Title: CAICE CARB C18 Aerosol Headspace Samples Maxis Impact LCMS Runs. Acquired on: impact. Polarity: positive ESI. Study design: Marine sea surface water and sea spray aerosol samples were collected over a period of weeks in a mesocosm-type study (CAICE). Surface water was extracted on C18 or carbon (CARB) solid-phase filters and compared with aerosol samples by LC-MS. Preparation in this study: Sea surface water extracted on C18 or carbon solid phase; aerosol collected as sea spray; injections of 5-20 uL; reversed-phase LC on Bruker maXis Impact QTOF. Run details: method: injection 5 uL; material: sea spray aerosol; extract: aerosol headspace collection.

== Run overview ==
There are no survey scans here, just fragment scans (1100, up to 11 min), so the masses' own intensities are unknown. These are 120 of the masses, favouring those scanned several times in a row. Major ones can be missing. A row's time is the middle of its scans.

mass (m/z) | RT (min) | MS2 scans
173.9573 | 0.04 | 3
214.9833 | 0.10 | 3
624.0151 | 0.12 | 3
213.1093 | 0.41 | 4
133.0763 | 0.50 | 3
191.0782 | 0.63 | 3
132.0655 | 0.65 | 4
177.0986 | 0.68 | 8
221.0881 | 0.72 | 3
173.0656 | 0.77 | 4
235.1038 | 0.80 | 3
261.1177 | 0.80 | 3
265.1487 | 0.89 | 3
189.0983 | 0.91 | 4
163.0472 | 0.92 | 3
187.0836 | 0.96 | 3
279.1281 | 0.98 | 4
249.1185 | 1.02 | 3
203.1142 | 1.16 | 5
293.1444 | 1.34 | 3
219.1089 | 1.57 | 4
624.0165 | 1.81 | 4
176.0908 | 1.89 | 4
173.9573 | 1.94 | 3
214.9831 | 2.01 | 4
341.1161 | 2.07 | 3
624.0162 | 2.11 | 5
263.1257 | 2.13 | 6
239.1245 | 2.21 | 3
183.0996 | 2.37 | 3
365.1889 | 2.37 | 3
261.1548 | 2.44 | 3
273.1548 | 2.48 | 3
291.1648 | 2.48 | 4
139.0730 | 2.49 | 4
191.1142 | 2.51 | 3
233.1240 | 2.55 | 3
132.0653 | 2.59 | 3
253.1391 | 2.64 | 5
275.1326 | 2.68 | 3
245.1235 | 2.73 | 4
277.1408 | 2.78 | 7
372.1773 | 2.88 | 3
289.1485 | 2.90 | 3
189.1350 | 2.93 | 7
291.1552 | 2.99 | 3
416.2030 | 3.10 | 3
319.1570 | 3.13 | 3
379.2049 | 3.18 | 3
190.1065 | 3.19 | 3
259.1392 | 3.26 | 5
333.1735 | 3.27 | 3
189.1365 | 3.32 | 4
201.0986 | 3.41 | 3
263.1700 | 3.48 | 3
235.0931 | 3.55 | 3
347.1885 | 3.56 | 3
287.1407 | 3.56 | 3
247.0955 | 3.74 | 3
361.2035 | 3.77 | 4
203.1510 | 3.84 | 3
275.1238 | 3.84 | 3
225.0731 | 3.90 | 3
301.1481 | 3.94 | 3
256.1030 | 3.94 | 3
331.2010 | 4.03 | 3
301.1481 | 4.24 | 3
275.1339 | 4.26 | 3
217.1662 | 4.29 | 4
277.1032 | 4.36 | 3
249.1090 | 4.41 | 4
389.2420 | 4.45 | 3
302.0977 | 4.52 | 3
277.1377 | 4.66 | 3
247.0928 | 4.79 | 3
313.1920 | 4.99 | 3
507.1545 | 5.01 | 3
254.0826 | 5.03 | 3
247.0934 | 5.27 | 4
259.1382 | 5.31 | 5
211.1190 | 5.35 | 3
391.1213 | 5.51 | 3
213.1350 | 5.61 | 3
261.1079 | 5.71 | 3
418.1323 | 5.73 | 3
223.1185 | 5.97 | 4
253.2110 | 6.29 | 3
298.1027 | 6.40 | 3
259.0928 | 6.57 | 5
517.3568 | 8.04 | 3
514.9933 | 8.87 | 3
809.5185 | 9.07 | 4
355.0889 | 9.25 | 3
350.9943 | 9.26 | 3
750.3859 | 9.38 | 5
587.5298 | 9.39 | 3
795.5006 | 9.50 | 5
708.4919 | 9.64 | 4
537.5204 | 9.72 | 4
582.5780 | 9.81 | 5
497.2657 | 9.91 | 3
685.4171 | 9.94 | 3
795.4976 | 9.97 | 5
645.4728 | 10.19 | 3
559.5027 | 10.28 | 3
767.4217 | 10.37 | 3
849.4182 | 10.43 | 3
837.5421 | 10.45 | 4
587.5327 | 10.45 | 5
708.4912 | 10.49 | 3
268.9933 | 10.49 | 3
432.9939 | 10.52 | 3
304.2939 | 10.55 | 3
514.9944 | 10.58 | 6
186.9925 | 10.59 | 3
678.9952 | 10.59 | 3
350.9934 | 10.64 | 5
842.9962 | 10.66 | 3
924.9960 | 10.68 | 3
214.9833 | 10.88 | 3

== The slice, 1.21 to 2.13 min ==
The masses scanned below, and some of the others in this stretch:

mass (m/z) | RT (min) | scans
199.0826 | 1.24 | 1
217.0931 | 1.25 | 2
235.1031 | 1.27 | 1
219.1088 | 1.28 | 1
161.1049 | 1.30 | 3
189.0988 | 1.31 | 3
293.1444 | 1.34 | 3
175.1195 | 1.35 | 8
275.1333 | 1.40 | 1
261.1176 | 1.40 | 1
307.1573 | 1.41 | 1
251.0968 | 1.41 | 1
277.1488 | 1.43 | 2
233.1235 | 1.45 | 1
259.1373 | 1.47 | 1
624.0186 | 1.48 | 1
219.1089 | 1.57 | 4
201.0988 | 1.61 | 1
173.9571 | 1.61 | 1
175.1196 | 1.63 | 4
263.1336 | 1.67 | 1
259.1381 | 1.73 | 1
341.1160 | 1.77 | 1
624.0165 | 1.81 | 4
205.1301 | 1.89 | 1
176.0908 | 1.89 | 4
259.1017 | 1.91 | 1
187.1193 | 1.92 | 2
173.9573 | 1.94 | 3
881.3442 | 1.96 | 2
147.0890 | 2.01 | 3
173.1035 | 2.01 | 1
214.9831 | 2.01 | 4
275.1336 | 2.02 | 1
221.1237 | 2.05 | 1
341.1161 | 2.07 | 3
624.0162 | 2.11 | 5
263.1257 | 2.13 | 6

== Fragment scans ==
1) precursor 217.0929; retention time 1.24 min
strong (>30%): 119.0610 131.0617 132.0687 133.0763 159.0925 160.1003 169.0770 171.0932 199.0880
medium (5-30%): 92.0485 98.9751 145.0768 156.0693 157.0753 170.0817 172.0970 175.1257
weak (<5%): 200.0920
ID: Ion C12H13N2O2+, likely [M+H]+ of C12H12N2O2; structure open.
Fragment ions: 92.0485 = C6H6N+; 119.0610 = C7H7N2+; 133.0763 = C8H9N2+; 159.0925 = C10H11N2+; 169.0770 = C11H9N2+; 171.0932 = C11H11N2+; 199.0880 = C12H11N2O+

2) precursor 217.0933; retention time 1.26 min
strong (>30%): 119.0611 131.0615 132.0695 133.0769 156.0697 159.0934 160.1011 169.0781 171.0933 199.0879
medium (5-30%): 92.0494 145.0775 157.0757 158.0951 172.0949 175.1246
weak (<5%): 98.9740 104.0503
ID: Ion C12H13N2O2+, likely [M+H]+ of C12H12N2O2; structure open.
Fragment ions: 92.0494 = C6H6N+; 104.0503 = C7H6N+; 119.0611 = C7H7N2+; 133.0769 = C8H9N2+; 158.0951 = C11H12N+; 159.0934 = C10H11N2+; 169.0781 = C11H9N2+; 171.0933 = C11H11N2+; 199.0879 = C12H11N2O+

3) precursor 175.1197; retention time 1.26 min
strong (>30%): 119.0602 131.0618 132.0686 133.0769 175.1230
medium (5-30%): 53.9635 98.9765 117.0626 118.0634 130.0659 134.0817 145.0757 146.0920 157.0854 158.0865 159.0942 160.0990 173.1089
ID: No annotation.

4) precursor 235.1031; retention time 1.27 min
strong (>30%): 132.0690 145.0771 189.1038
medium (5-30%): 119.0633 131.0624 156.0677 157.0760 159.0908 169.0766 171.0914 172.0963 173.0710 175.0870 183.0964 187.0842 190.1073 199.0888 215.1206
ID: Reads as calcium adduct ion (CaC12H19O2+).

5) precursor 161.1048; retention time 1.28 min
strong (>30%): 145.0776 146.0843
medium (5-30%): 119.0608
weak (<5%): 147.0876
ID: Ion C10H13N2+, likely [M+H]+ of C10H12N2; structure open.
Fragment ions: 119.0608 = C7H7N2+

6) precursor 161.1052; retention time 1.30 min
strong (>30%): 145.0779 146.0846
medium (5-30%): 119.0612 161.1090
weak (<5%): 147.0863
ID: Ion C10H13N2+, likely [M+H]+ of C10H12N2; structure open.
Fragment ions: 119.0612 = C7H7N2+; 161.1090 = C10H13N2+ precursor

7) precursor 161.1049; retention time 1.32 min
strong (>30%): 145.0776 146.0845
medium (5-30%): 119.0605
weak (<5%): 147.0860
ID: Ion C10H13N2+, likely [M+H]+ of C10H12N2; structure open.
Fragment ions: 119.0605 = C7H7N2+

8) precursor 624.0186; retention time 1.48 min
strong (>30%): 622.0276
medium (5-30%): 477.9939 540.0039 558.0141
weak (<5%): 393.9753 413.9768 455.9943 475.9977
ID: Reads as inorganic or metal-containing ion. A better scan would help confirm this.

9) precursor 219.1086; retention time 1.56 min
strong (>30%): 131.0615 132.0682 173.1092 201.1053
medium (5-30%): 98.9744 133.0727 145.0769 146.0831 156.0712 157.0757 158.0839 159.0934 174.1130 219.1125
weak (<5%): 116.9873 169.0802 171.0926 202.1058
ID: Ion C12H15N2O2+, likely [M+H]+ of C12H14N2O2; structure open.
Candidates for C12H14N2O2 [M+H]+, with the chance of each: 5-(1H-benzimidazol-2-yl)pentanoic acid, O=C(O)CCCCc1nc2ccccc2[nH]1: 0.06; 3-(1H-benzimidazol-2-yl)-2,2-dimethylpropanoic acid, CC(C)(Cc1nc2ccccc2[nH]1)C(=O)O: 0.05; other: 0.89
Fragment ions: 157.0757 = C10H9N2+; 159.0934 = C10H11N2+; 173.1092 = C11H13N2+; 219.1125 = C12H15N2O2+ precursor

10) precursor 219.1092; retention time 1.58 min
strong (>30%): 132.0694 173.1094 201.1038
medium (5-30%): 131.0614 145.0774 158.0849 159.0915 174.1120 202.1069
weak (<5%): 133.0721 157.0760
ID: Ion C12H15N2O2+, likely [M+H]+ of C12H14N2O2; structure open.
Candidates for C12H14N2O2 [M+H]+, with the chance of each: 5-(1H-benzimidazol-2-yl)pentanoic acid, O=C(O)CCCCc1nc2ccccc2[nH]1: 0.06; 3-(1H-benzimidazol-2-yl)-2,2-dimethylpropanoic acid, CC(C)(Cc1nc2ccccc2[nH]1)C(=O)O: 0.05; other: 0.89
Fragment ions: 159.0915 = C10H11N2+; 173.1094 = C11H13N2+; 201.1038 = C12H13N2O+

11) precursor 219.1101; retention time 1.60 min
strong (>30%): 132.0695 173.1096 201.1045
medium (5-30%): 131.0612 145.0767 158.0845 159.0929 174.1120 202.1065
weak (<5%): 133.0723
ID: The ion is C12H15N2O2+. Likely class: Benzimidazoles.
Fragment ions: 159.0929 = C10H11N2+; 201.1045 = C12H13N2O+

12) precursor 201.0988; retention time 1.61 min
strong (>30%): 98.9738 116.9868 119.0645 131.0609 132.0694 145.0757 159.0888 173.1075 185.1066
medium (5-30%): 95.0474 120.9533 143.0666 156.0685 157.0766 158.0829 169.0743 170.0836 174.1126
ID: Appears at about the same time as scan 9, and the two masses fit one molecule, C12H14N2O2, as [M+H]+ there and [M+H-H2O]+ here. The ion is then C12H13N2O+.

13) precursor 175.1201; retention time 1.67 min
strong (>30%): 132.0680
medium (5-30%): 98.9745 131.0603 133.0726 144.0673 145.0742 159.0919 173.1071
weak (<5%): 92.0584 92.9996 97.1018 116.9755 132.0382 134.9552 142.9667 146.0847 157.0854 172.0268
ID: Ion C11H15N2+, likely [M+H]+ of C11H14N2; structure open.
Candidates for C11H14N2 [M+H]+, with the chance of each: 2-Butyl-1H-benzimidazole, CCCCc1nc2ccccc2[nH]1: 0.41; other: 0.59
Fragment ions: 97.1018 = C7H13+; 159.0919 = C10H11N2+

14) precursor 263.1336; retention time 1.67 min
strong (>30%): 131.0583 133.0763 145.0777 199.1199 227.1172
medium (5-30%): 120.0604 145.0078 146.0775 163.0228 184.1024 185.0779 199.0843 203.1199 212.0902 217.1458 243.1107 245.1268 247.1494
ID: Precursor loses CH2O2 + H2O to 199.1199.

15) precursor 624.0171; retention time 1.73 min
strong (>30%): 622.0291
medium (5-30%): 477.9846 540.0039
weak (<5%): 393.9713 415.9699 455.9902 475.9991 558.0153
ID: Reads as inorganic or metal-containing ion. A better scan would help confirm this.

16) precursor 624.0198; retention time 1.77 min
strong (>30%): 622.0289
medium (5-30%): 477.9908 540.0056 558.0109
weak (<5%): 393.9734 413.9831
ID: Reads as inorganic or metal-containing ion. A better scan would help confirm this.

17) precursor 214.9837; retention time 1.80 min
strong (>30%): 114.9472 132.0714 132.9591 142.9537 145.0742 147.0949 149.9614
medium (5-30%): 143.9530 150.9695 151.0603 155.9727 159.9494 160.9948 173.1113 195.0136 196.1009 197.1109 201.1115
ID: Reads as inorganic or metal-containing ion. A better scan would help confirm this.

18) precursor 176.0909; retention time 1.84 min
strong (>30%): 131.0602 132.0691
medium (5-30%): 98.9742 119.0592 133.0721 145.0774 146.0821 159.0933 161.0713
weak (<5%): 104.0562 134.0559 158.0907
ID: Unknown.

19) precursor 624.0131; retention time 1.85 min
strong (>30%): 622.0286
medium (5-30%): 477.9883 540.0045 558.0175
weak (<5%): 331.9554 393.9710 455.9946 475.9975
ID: Reads as inorganic or metal-containing ion. A better scan would help confirm this.

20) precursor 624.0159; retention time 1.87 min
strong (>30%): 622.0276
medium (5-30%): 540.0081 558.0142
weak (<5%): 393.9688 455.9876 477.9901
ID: Reads as inorganic or metal-containing ion. A better scan would help confirm this.

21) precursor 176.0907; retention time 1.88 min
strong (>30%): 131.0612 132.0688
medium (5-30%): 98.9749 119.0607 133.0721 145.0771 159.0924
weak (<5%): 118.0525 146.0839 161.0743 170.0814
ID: Unknown.

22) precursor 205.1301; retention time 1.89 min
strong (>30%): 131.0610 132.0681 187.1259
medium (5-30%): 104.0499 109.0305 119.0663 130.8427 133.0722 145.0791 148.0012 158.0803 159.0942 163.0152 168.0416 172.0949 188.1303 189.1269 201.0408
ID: Ion C12H17N2O+, likely [M+H]+ of C12H16N2O; structure open. A better scan would help confirm this.
Fragment ions: 104.0499 = C7H6N+

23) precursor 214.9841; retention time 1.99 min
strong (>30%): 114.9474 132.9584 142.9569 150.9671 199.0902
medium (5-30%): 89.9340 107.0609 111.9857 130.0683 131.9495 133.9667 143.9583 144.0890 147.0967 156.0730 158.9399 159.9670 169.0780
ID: Reads as inorganic or metal-containing ion. A better scan would help confirm this.

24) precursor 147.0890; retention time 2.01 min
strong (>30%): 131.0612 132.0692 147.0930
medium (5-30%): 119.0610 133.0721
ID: Tentatively 2-Ethylbenzimidazole, CCc1nc2ccccc2[nH]1 (C9H10N2, [M+H]+).
Candidates for C9H10N2 [M+H]+, with the chance of each: 2-Ethylbenzimidazole, CCc1nc2ccccc2[nH]1: 0.64; other: 0.36
Fragment ions: 119.0610 = C7H7N2+; 147.0930 = C9H11N2+ precursor

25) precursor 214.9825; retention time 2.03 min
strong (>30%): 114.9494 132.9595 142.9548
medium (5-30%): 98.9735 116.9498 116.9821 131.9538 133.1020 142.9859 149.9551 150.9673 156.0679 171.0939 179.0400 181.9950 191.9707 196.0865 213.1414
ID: Reads as inorganic or metal-containing ion. A better scan would help confirm this.

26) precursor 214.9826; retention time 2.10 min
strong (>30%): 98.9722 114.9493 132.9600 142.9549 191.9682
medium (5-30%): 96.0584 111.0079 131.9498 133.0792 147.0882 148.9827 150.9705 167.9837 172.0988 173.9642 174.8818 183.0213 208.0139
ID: Reads as inorganic or metal-containing ion. A better scan would help confirm this.

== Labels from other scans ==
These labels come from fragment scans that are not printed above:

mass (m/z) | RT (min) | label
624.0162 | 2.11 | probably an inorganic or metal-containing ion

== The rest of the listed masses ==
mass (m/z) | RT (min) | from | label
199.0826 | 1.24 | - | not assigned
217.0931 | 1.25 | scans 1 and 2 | probably C12H12N2O2 [M+H]+
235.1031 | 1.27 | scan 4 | probably a calcium adduct ion
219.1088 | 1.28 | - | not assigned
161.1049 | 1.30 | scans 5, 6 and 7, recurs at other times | probably C10H12N2 [M+H]+ (perhaps background, or a peak's tail)
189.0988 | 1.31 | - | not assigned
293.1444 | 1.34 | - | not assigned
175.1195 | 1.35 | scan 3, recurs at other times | not assigned (perhaps background, or a peak's tail)
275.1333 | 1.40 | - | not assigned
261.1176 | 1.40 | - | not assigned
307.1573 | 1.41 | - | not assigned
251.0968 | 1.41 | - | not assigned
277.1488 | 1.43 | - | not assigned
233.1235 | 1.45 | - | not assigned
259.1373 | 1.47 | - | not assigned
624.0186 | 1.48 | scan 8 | probably an inorganic or metal-containing ion
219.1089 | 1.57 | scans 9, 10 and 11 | probably C12H14N2O2 [M+H]+
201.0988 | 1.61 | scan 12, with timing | probably [M+H-H2O]+ of the molecule that gives 219.1089 (C12H14N2O2)
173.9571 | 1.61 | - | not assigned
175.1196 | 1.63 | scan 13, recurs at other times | probably C11H14N2 [M+H]+ (perhaps background, or a peak's tail)
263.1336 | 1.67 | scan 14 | not assigned
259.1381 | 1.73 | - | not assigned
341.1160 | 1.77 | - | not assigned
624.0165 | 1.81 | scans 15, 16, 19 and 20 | probably an inorganic or metal-containing ion
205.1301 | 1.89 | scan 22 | probably C12H16N2O [M+H]+
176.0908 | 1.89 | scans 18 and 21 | not assigned
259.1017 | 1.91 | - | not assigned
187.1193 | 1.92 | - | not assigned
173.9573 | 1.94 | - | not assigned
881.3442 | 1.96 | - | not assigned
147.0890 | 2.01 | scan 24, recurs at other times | tentatively 2-Ethylbenzimidazole, C9H10N2 [M+H]+ (perhaps background, or a peak's tail)
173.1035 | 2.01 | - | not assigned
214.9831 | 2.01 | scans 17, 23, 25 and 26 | probably an inorganic or metal-containing ion
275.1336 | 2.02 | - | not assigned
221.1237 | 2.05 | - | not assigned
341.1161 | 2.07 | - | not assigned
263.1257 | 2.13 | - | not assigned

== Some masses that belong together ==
- At 1.57 min, 2 masses probably come from one molecule, C12H14N2O2: 219.1089 [M+H]+ and 201.0988 [M+H-H2O]+.